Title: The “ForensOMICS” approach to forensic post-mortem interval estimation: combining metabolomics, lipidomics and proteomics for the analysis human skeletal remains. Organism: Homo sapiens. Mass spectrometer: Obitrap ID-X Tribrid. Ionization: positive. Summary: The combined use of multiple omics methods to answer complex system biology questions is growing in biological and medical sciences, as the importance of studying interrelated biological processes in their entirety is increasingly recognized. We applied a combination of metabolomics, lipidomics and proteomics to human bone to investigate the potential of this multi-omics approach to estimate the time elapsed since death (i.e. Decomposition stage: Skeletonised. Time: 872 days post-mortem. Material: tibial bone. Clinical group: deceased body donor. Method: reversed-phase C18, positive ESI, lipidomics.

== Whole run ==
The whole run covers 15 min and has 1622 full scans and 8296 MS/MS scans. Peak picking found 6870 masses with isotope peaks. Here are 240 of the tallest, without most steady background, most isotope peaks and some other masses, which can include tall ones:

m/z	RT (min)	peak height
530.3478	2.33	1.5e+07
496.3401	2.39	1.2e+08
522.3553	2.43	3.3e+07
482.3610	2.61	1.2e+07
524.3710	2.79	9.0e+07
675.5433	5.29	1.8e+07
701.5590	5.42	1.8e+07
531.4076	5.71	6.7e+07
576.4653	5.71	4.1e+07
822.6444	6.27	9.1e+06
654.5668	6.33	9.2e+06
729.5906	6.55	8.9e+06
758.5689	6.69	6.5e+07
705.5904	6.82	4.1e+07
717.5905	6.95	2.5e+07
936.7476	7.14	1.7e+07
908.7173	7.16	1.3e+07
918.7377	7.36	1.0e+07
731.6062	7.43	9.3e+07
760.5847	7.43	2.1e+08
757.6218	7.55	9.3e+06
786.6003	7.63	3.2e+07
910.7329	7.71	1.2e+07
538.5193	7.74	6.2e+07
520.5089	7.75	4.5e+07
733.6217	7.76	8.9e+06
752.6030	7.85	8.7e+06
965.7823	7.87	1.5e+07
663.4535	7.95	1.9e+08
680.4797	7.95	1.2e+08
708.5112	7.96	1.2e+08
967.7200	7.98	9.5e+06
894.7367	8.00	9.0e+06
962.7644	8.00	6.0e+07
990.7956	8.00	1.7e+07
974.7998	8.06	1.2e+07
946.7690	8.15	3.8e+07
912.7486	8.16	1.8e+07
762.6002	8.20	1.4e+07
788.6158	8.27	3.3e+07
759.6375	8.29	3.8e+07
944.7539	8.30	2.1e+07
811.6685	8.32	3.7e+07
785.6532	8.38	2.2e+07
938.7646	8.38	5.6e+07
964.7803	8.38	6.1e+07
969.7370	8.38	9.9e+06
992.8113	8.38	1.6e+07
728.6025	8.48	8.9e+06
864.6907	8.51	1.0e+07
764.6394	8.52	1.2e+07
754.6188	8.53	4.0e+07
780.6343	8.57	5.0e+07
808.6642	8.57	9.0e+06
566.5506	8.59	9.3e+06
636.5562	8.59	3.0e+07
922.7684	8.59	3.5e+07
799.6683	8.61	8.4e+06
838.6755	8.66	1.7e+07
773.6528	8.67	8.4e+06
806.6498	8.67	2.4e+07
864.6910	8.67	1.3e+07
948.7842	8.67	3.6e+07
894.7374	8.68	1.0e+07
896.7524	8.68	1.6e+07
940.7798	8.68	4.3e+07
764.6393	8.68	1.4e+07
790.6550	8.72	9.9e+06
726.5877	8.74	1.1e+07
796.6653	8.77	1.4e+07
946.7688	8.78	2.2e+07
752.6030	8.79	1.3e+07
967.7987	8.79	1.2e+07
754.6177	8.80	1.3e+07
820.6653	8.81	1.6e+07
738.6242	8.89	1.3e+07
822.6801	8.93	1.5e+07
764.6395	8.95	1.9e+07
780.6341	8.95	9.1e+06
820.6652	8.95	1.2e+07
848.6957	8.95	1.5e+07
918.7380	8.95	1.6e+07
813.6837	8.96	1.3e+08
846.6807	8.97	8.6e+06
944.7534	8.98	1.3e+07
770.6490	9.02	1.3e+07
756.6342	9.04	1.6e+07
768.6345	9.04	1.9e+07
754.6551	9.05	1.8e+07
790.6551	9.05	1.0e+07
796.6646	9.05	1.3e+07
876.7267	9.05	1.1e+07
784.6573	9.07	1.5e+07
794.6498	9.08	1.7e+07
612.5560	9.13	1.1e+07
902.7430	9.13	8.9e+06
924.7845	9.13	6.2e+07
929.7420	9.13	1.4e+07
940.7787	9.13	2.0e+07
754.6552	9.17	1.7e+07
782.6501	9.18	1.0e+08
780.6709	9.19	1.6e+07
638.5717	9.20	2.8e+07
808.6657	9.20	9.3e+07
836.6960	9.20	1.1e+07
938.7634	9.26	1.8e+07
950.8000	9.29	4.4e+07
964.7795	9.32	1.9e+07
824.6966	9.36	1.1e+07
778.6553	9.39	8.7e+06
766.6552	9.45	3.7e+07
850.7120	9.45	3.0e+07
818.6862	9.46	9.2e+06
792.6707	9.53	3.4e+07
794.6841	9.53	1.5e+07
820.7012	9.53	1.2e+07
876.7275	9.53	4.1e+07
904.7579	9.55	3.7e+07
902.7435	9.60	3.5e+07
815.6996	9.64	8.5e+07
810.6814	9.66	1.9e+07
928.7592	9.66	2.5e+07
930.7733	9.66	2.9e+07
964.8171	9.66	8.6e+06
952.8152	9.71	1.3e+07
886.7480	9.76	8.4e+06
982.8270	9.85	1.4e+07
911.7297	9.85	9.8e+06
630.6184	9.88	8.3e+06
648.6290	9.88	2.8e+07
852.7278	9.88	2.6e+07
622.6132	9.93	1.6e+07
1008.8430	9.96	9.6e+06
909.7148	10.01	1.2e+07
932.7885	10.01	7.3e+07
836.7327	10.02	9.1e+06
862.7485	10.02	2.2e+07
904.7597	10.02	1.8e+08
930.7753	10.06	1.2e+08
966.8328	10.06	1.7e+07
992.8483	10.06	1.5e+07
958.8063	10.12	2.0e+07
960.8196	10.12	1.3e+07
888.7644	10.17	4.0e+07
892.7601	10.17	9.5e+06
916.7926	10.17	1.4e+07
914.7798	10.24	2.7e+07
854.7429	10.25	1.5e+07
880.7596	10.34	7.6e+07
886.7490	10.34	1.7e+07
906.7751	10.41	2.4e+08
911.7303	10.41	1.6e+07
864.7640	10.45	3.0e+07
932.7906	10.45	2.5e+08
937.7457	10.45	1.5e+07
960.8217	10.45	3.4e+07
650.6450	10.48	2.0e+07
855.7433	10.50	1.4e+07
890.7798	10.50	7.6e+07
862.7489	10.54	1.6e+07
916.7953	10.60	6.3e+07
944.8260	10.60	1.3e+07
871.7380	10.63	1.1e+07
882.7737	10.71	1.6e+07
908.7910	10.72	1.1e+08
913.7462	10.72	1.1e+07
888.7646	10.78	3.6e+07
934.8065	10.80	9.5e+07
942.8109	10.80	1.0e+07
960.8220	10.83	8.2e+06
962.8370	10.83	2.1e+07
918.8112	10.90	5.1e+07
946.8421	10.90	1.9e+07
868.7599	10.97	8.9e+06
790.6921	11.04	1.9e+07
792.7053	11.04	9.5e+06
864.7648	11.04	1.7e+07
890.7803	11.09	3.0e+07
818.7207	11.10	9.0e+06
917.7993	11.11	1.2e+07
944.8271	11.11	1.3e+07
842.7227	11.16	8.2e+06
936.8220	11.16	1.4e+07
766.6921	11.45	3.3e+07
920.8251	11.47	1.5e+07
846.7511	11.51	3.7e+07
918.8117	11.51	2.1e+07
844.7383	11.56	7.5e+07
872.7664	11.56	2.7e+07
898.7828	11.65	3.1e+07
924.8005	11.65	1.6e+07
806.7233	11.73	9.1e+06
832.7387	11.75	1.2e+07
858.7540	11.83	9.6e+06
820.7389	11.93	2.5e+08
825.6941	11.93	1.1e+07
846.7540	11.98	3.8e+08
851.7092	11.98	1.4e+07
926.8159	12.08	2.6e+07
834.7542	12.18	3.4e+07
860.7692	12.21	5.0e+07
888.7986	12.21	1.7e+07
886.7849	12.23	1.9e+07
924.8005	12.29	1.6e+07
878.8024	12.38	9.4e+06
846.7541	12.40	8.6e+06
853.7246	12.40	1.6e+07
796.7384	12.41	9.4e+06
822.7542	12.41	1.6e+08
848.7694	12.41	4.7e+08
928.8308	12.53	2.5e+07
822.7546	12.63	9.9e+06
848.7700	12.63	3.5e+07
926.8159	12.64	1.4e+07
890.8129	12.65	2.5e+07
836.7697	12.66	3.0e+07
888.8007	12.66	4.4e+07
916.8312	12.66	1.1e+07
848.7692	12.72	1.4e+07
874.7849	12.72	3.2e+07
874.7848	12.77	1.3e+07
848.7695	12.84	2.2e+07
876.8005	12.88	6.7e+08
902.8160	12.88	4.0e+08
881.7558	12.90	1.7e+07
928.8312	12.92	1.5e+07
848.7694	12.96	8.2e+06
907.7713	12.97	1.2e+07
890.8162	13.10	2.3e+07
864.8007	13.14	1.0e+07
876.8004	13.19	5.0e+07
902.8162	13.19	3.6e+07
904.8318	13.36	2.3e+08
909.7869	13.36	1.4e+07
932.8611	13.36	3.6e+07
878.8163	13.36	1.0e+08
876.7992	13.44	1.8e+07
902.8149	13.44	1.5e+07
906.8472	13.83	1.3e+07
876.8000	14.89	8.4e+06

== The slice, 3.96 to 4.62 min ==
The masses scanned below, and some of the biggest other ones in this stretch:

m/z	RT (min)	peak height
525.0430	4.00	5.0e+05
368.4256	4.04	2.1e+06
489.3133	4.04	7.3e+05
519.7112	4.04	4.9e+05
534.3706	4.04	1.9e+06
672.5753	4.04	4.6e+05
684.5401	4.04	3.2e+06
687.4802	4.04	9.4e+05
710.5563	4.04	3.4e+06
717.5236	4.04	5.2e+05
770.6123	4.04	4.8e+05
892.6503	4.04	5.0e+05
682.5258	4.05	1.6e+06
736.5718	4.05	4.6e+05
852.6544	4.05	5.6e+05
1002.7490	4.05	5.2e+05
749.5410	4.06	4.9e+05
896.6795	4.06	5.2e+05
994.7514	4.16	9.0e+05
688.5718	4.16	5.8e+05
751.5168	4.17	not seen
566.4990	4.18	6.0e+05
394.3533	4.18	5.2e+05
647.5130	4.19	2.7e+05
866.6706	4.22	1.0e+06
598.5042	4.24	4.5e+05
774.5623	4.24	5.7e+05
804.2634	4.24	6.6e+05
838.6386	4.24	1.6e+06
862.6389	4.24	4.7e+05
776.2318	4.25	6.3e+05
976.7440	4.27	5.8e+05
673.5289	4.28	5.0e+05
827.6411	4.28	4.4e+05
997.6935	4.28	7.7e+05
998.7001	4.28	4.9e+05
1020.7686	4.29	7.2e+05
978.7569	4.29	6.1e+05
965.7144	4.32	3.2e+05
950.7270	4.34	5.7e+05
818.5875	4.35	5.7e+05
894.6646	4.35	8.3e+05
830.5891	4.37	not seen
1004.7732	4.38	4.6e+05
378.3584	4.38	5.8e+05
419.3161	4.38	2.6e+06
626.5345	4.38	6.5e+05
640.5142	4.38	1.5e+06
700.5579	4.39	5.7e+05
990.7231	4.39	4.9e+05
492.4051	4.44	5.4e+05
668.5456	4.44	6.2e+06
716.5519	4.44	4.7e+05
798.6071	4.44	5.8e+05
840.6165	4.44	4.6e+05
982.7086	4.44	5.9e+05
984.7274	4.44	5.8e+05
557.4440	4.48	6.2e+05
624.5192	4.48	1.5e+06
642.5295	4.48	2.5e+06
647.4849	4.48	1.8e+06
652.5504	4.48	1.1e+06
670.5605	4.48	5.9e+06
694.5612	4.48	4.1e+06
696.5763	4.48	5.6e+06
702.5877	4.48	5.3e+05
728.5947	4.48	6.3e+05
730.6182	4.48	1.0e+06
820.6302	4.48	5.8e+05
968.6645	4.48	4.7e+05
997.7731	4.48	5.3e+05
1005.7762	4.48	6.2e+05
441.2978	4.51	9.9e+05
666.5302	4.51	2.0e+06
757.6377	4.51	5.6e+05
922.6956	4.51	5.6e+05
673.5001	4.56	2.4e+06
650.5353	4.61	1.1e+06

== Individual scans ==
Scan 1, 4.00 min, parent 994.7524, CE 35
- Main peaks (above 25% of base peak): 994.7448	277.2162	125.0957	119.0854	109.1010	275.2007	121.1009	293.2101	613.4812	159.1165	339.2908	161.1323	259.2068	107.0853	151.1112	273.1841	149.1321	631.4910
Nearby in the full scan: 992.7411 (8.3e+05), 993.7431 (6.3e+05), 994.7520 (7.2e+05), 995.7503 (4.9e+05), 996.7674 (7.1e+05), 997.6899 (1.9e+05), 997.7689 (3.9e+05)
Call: By mass alone: 161.1323 C12H17+, 159.1165 C12H15+, 149.1321 C11H17+, 125.0957 C8H13O+, 119.0854 C9H11+, 109.1010 C8H13+, 107.0853 C8H11+.

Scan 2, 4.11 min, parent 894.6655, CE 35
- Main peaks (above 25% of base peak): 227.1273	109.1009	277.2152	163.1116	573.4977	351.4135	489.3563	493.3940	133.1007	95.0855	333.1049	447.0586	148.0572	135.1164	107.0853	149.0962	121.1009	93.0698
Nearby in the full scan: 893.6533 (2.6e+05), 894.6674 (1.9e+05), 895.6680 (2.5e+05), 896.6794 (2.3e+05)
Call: By mass alone: 163.1116 C11H15O+, 149.0962 C10H13O+, 109.1009 C8H13+, 107.0853 C8H11+, 95.0855 C7H11+, 93.0698 C7H9+.

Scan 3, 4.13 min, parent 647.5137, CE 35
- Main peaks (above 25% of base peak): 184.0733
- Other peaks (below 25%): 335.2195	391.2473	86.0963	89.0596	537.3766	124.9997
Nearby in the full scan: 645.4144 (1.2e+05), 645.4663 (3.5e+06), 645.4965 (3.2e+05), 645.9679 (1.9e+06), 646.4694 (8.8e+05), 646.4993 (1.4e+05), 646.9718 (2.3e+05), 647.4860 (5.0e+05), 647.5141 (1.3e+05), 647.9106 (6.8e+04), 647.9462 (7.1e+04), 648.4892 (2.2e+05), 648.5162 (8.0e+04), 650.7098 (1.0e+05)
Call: C35H72N2O6P+; most likely C35H71N2O6P as [M+H]+. No structure assigned. (p = 0.95).
Assigned peaks:
- 184.0733 C5H15NO4P+
- 124.9997 C2H6O4P+
- 86.0963 C5H12N+

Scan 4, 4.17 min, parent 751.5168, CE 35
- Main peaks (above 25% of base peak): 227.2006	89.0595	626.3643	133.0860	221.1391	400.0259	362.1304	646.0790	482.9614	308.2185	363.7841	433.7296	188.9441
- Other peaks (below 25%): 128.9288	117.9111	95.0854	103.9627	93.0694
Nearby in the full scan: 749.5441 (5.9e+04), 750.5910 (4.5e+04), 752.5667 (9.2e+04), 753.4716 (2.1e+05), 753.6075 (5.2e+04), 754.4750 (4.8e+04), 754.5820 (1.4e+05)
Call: By mass alone: 95.0854 C7H11+, 93.0694 C7H9+, 89.0595 C4H9O2+. Commonly read as 89.0595 (polyethylene glycol unit), though other structures fit.

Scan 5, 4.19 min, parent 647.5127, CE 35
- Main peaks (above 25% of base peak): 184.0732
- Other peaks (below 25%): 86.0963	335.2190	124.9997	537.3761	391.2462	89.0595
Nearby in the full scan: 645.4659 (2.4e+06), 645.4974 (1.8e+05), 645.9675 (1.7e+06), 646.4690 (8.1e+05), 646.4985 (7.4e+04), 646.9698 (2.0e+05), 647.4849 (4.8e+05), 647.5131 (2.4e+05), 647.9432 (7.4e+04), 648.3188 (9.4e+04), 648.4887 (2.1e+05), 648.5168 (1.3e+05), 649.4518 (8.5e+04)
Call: C35H72N2O6P+; most likely C35H71N2O6P as [M+H]+. No structure assigned. (p = 0.96).
Assigned peaks:
- 184.0732 C5H15NO4P+
- 124.9997 C2H6O4P+
- 86.0963 C5H12N+

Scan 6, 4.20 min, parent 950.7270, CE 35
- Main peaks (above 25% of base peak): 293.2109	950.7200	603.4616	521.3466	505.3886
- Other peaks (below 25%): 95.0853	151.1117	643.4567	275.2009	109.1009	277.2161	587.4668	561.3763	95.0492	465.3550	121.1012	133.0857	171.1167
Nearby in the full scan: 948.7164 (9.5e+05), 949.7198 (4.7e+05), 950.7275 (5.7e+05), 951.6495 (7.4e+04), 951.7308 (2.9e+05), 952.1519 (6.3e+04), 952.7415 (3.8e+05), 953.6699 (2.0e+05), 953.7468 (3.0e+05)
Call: By mass alone: 171.1167 C13H15+, 151.1117 C10H15O+, 109.1009 C8H13+, 95.0853 C7H11+, 95.0492 C6H7O+.

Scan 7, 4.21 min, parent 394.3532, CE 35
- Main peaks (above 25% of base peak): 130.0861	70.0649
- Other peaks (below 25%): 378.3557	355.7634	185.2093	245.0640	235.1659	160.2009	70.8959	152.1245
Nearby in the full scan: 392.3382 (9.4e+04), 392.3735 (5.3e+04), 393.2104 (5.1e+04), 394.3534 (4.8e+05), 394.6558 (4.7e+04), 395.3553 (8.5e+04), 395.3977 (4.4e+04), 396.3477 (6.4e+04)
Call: By mass alone: 130.0861 C6H12NO2+, 70.0649 C4H8N+. Commonly read as 70.0649 (proline immonium), though other structures fit.

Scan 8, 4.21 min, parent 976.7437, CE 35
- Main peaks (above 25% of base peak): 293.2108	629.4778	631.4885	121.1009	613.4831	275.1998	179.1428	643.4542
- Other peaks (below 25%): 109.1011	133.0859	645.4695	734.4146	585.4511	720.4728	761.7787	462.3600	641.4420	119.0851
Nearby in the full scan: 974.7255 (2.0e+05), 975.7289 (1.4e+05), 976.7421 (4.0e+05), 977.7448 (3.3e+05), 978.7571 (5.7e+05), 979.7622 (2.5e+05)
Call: By mass alone: 119.0851 C9H11+, 109.1011 C8H13+.

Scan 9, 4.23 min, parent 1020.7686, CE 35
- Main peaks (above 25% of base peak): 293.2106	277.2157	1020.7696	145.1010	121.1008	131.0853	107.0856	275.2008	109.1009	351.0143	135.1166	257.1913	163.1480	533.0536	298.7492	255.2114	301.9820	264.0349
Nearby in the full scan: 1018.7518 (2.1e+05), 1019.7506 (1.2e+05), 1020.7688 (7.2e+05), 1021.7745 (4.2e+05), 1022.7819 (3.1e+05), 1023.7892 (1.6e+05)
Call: By mass alone: 163.1480 C12H19+, 145.1010 C11H13+, 131.0853 C10H11+, 109.1009 C8H13+, 107.0856 C8H11+.

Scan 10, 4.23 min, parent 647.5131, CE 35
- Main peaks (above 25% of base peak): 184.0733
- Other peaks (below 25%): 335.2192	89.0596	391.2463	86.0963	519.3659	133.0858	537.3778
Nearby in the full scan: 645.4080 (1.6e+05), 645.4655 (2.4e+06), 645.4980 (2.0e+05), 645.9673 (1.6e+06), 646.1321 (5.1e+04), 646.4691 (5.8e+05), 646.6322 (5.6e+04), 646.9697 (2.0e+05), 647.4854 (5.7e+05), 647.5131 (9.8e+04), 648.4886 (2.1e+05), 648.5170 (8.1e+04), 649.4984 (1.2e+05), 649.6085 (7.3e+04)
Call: C35H72N2O6P+; most likely C35H71N2O6P as [M+H]+. No structure assigned. (p = 0.95).
Assigned peaks:
- 184.0733 C5H15NO4P+
- 86.0963 C5H12N+

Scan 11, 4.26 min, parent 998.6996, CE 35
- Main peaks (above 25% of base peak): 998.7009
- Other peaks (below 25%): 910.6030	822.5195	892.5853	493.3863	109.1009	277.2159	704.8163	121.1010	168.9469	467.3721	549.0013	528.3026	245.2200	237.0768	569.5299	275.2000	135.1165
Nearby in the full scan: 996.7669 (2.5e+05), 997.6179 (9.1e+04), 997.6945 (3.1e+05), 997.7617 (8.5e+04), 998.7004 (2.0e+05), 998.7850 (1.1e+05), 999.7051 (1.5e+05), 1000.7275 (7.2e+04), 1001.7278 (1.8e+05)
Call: By mass alone: 109.1009 C8H13+.

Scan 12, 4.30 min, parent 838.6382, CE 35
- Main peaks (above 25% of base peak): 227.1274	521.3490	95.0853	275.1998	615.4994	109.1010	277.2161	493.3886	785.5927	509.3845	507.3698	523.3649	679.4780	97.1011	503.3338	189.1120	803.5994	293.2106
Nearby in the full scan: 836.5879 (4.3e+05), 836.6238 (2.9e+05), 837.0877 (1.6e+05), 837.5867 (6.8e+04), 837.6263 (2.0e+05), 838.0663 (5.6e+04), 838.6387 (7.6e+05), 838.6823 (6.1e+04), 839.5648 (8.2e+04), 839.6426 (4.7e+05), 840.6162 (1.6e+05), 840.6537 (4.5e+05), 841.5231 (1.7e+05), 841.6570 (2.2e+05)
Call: Losses from the precursor: H2O + NH3 to 803.5994. By mass alone: 109.1010 C8H13+, 97.1011 C7H13+, 95.0853 C7H11+.

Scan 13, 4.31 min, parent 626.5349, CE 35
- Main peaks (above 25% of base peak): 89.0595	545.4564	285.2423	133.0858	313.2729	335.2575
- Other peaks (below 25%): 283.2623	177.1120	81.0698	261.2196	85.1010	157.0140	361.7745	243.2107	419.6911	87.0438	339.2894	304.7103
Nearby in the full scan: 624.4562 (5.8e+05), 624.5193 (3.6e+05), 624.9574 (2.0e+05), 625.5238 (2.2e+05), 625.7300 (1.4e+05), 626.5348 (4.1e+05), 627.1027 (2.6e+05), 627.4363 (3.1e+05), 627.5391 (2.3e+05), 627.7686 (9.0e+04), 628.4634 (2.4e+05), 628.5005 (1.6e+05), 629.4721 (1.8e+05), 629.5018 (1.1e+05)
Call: C37H72NO6+; most likely C37H68O6 as [M+NH4]+. No structure assigned. (p = 0.92).
Assigned peaks:
- 545.4564 C35H61O4+
- 339.2894 C21H39O3+
- 335.2575 C21H35O3+
- 313.2729 C19H37O3+
- 285.2423 C17H33O3+
- 283.2623 C18H35O2+
- 261.2196 C18H29O+
- 243.2107 C18H27+
- 87.0438 C4H7O2+
- 85.1010 C6H13+
- 81.0698 C6H9+

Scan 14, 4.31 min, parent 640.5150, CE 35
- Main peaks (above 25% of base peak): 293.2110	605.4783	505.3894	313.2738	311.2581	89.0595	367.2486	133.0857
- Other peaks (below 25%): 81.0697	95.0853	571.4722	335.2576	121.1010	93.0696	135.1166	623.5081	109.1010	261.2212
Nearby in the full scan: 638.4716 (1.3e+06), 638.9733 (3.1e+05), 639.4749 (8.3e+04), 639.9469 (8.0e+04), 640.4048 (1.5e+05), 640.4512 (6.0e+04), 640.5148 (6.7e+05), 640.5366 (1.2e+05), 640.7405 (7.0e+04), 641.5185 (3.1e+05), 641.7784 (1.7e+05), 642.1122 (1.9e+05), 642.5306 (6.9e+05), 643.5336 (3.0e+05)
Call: C37H70NO7+; most likely C37H66O7 as [M+NH4]+. No structure assigned. (p = 0.88).
Assigned peaks:
- 623.5081 C37H69NO6+•
- 605.4783 C37H65O6+ (H2O + NH3 lost)
- 367.2486 C21H35O5+
- 335.2576 C21H35O3+
- 313.2738 C19H37O3+
- 311.2581 C19H35O3+
- 293.2110 C18H29O3+
- 261.2212 C18H29O+
- 109.1010 C8H13+
- 95.0853 C7H11+
- 93.0696 C7H9+
- 81.0697 C6H9+

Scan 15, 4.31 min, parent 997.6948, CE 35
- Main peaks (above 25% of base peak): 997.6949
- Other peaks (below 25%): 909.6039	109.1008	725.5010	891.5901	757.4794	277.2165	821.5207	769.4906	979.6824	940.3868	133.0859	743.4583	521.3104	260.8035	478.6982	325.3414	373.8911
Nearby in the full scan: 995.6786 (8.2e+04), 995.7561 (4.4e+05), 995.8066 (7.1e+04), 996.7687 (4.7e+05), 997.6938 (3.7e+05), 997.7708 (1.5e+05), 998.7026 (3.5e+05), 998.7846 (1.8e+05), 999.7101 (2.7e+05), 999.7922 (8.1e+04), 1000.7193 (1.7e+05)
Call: Ion formula probably C57H98NaO12+. Another ion of the same compound would help confirm this.

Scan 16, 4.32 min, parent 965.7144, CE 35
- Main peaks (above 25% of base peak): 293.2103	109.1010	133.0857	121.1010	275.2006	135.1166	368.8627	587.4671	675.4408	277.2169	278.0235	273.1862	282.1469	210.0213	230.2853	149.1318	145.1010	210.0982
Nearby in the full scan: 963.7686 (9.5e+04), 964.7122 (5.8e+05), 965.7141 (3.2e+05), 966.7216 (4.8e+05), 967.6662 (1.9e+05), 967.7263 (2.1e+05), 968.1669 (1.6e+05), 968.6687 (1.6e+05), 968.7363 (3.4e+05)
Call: By mass alone: 149.1318 C11H17+, 145.1010 C11H13+, 109.1010 C8H13+.

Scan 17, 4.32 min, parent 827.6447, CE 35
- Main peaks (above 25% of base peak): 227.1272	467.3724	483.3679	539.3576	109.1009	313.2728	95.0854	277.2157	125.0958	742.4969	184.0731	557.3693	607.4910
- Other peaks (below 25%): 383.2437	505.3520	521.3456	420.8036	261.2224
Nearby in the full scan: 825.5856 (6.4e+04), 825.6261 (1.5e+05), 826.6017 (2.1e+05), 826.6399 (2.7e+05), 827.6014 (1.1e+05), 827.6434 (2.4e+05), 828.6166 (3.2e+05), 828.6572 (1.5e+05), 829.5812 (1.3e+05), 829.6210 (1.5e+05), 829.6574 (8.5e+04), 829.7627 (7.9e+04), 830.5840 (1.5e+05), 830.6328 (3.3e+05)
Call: By mass alone: 125.0958 C8H13O+, 109.1009 C8H13+, 95.0854 C7H11+.

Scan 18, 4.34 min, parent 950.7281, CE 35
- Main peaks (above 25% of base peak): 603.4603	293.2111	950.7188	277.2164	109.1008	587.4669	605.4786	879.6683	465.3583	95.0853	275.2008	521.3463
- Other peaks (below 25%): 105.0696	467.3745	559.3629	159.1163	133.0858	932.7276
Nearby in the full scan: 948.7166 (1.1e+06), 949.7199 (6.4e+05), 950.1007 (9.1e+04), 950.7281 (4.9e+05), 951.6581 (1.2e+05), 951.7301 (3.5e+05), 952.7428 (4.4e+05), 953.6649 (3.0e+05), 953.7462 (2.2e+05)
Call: Ion formula probably C48H102NO16+. The selected precursor is its M+2 isotope peak. (p = 0.79)

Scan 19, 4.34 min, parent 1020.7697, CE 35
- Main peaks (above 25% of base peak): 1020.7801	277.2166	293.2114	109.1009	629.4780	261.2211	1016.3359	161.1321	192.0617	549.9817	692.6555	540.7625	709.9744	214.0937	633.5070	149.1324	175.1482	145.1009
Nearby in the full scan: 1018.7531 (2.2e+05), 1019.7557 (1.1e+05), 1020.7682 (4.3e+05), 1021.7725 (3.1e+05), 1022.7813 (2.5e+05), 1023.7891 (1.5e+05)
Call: Ion formula probably C59H106NO12+. (p = 0.59).
Assigned peaks:
- 1020.7801 C59H106NO12+ precursor
- 692.6555 C44H86NO4+
- 633.5070 C39H69O6+
- 629.4780 C39H65O6+
- 293.2114 C18H29O3+
- 277.2166 C18H29O2+
- 261.2211 C18H29O+
- 175.1482 C13H19+
- 161.1321 C12H17+
- 149.1324 C11H17+
- 145.1009 C11H13+
- 109.1009 C8H13+

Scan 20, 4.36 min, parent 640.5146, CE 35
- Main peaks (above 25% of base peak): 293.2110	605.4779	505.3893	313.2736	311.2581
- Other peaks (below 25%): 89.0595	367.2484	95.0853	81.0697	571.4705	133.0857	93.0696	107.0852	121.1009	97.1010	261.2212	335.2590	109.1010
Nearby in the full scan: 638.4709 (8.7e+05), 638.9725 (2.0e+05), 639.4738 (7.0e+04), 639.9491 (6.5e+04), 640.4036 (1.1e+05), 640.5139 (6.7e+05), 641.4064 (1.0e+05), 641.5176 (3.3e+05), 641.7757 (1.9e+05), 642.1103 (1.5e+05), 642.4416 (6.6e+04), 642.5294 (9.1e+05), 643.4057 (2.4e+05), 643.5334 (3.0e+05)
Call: C37H70NO7+; most likely C37H66O7 as [M+NH4]+. No structure assigned. (p = 0.88).
Assigned peaks:
- 605.4779 C37H65O6+ (H2O + NH3 lost)
- 367.2484 C21H35O5+
- 335.2590 C21H35O3+
- 313.2736 C19H37O3+
- 311.2581 C19H35O3+
- 293.2110 C18H29O3+
- 261.2212 C18H29O+
- 109.1010 C8H13+
- 107.0852 C8H11+
- 97.1010 C7H13+
- 95.0853 C7H11+
- 93.0696 C7H9+
- 81.0697 C6H9+

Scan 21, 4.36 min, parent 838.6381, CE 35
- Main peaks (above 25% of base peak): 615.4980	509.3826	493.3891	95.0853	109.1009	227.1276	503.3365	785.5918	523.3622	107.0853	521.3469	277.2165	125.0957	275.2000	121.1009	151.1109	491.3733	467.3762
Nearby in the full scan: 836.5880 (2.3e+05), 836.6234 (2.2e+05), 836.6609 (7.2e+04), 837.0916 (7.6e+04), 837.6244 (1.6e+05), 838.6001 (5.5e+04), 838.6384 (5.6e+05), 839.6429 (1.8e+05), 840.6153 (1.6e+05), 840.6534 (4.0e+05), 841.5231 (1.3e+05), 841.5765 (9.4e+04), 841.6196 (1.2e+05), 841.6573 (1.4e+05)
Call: By mass alone: 125.0957 C8H13O+, 109.1009 C8H13+, 107.0853 C8H11+, 95.0853 C7H11+.

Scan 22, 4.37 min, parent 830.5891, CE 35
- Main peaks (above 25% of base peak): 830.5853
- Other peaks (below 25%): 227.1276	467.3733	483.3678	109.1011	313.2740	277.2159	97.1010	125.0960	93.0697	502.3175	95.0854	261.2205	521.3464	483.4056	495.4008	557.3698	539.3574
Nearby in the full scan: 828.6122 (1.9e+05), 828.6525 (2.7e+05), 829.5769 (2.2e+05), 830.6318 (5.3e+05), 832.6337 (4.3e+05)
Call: Ion formula probably C45H85NO10P+. (p = 0.52).
Assigned peaks:
- 830.5853 C45H85NO10P+ precursor
- 521.3464 C30H49O7+
- 483.3678 C28H51O6+
- 467.3733 C28H51O5+
- 313.2740 C19H37O3+
- 277.2159 C18H29O2+
- 261.2205 C18H29O+
- 227.1276 C12H19O4+
- 125.0960 C8H13O+
- 109.1011 C8H13+
- 97.1010 C7H13+
- 95.0854 C7H11+
- 93.0697 C7H9+

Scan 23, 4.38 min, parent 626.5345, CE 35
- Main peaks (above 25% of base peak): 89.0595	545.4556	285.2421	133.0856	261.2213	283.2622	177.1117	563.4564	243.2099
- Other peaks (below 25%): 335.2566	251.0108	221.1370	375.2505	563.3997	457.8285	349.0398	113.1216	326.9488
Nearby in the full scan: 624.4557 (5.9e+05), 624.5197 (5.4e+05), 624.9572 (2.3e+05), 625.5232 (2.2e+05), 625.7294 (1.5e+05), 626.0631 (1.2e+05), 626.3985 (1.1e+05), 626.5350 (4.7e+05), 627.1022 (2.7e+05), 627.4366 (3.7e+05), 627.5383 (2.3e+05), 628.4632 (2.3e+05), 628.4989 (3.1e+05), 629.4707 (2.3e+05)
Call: C37H72NO6+; most likely C37H68O6 as [M+NH4]+. No structure assigned. (p = 0.91).
Assigned peaks:
- 545.4556 C35H61O4+
- 335.2566 C21H35O3+
- 285.2421 C17H33O3+
- 283.2622 C18H35O2+
- 261.2213 C18H29O+
- 243.2099 C18H27+

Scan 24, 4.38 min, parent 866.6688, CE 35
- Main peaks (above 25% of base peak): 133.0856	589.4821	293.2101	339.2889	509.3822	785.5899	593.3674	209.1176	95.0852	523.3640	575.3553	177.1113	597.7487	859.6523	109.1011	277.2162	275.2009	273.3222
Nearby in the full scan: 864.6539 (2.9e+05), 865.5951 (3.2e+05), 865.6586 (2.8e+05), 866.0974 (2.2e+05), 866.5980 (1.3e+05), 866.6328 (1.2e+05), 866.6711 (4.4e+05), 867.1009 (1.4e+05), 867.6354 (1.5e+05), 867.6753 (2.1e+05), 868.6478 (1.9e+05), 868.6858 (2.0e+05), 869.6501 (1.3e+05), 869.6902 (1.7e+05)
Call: By mass alone: 109.1011 C8H13+, 95.0852 C7H11+. The spectrum may be mixed.

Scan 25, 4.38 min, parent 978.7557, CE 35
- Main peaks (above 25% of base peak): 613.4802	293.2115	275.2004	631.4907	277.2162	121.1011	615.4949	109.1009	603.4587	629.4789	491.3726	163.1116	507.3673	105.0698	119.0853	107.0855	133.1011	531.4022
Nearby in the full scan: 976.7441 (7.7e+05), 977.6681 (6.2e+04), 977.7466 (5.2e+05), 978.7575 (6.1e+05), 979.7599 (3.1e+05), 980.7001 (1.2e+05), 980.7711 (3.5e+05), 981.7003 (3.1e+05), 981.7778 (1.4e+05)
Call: By mass alone: 163.1116 C11H15O+, 119.0853 C9H11+, 109.1009 C8H13+, 107.0855 C8H11+, 105.0698 C8H9+.

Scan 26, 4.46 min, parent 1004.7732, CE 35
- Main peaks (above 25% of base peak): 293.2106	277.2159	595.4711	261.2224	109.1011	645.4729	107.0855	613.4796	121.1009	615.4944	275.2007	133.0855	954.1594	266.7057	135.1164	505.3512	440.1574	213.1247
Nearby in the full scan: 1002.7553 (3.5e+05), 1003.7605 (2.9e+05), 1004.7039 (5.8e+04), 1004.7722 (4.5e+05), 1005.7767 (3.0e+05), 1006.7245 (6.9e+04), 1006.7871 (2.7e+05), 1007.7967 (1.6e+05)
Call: By mass alone: 109.1011 C8H13+, 107.0855 C8H11+.

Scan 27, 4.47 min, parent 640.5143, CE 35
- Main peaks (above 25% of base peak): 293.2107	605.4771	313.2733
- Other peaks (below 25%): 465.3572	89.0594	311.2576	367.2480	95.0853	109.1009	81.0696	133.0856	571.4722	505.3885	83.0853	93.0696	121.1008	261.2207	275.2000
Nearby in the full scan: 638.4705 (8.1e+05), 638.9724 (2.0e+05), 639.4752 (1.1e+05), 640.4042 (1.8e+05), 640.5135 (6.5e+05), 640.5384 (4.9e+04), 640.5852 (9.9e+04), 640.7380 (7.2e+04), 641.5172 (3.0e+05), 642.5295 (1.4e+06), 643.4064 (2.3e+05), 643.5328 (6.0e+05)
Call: C37H70NO7+; most likely C37H66O7 as [M+NH4]+. No structure assigned. (p = 0.88).
Assigned peaks:
- 605.4771 C37H65O6+ (H2O + NH3 lost)
- 465.3572 C28H49O5+ (C9H21NO2 lost)
- 367.2480 C21H35O5+
- 313.2733 C19H37O3+
- 311.2576 C19H35O3+
- 293.2107 C18H29O3+
- 275.2000 C18H27O2+
- 261.2207 C18H29O+
- 109.1009 C8H13+
- 95.0853 C7H11+
- 93.0696 C7H9+
- 83.0853 C6H11+
- 81.0696 C6H9+

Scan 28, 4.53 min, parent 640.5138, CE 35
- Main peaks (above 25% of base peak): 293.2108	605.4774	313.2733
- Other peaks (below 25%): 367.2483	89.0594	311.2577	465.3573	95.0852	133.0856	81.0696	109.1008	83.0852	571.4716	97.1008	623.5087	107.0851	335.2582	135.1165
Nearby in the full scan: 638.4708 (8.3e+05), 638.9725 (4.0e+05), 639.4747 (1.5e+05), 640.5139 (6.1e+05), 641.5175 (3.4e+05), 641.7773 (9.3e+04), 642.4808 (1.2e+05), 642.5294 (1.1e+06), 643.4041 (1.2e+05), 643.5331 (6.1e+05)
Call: C37H70NO7+; most likely C37H66O7 as [M+NH4]+. No structure assigned. (p = 0.88).
Assigned peaks:
- 605.4774 C37H65O6+ (H2O + NH3 lost)
- 465.3573 C28H49O5+ (C9H21NO2 lost)
- 367.2483 C21H35O5+
- 335.2582 C21H35O3+
- 313.2733 C19H37O3+
- 311.2577 C19H35O3+
- 293.2108 C18H29O3+
- 109.1008 C8H13+
- 107.0851 C8H11+
- 97.1008 C7H13+
- 95.0852 C7H11+
- 83.0852 C6H11+
- 81.0696 C6H9+

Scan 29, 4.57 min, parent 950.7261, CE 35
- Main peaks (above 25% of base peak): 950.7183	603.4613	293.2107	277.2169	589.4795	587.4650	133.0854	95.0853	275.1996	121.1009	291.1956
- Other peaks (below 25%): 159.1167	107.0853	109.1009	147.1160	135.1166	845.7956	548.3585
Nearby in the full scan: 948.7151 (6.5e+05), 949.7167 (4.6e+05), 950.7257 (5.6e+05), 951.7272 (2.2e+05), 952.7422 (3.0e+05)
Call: C48H102NO16+; most likely C48H98O16 as [M+NH4]+. No structure assigned. The selected precursor is its M+2 isotope peak. (p = 0.73)

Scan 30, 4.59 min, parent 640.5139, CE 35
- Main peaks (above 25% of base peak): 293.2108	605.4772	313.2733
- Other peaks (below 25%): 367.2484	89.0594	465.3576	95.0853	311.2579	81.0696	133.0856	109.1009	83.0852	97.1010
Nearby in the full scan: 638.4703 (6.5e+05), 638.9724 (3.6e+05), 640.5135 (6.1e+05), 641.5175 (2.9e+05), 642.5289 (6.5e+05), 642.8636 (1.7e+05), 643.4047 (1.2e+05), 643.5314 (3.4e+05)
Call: C37H70NO7+; most likely C37H66O7 as [M+NH4]+. No structure assigned. (p = 0.88).
Assigned peaks:
- 605.4772 C37H65O6+ (H2O + NH3 lost)
- 465.3576 C28H49O5+ (C9H21NO2 lost)
- 367.2484 C21H35O5+
- 313.2733 C19H37O3+
- 311.2579 C19H35O3+
- 293.2108 C18H29O3+
- 109.1009 C8H13+
- 97.1010 C7H13+
- 95.0853 C7H11+
- 83.0852 C6H11+
- 81.0696 C6H9+

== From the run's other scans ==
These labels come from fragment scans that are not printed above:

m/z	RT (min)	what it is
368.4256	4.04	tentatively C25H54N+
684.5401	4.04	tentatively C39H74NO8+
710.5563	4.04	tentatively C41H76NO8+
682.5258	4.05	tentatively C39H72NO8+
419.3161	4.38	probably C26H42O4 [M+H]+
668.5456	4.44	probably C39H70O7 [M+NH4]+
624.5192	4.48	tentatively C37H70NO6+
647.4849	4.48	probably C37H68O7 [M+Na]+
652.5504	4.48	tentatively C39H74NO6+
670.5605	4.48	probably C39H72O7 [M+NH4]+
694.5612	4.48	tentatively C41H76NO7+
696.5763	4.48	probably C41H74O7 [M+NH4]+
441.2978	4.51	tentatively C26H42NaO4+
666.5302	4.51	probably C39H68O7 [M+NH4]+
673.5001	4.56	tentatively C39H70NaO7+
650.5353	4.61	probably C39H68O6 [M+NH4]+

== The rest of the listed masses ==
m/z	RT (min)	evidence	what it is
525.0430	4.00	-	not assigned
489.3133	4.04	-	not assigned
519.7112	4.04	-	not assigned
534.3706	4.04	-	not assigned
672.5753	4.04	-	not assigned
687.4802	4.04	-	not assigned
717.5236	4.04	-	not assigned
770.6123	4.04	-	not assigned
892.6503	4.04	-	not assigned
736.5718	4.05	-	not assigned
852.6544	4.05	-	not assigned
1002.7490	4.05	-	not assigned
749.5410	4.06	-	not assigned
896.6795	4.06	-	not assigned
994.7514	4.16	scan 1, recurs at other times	not assigned (perhaps background, or a peak's tail)
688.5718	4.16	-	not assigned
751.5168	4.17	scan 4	not assigned
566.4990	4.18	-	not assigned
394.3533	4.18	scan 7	not assigned
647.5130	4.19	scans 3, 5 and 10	probably C35H71N2O6P [M+H]+
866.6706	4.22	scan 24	not assigned
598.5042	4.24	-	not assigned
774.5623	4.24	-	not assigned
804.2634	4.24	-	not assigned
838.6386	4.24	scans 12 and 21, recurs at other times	not assigned (perhaps background, or a peak's tail)
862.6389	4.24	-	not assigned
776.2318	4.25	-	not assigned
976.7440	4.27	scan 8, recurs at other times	not assigned (perhaps background, or a peak's tail)
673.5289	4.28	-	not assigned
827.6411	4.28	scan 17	not assigned
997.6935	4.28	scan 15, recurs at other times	tentatively C57H98NaO12+ (perhaps background, or a peak's tail)
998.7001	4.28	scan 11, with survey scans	probably an isotope peak of 997.6935
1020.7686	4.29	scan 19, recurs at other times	tentatively C59H106NO12+ (perhaps background, or a peak's tail)
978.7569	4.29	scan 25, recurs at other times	not assigned (perhaps background, or a peak's tail)
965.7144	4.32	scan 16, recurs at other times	not assigned (perhaps background, or a peak's tail)
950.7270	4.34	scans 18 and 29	perhaps an isotope peak of C48H102NO16+
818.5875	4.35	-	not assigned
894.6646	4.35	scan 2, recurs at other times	not assigned (perhaps background, or a peak's tail)
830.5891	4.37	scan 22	tentatively C45H85NO10P+ (not in the survey scan, so doubtful)
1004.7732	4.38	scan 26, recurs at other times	not assigned (perhaps background, or a peak's tail)
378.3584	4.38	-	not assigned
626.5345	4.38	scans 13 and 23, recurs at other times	probably C37H68O6 [M+NH4]+ (perhaps background, or a peak's tail)
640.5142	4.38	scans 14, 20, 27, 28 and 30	probably C37H66O7 [M+NH4]+
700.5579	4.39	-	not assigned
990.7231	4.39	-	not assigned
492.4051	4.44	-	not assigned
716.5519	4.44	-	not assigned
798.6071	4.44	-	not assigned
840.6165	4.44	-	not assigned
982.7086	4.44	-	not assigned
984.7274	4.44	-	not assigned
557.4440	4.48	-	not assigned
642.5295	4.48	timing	probably [M+NH4]+ of the molecule that gives 647.4849 (C37H68O7)
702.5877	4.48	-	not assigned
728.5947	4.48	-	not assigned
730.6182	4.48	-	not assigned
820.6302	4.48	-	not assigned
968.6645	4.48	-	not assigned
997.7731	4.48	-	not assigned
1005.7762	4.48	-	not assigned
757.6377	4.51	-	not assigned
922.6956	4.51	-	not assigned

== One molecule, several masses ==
- At 4.48 min, 2 masses probably come from one molecule, C37H68O7: 647.4849 [M+Na]+ and 642.5295 [M+NH4]+.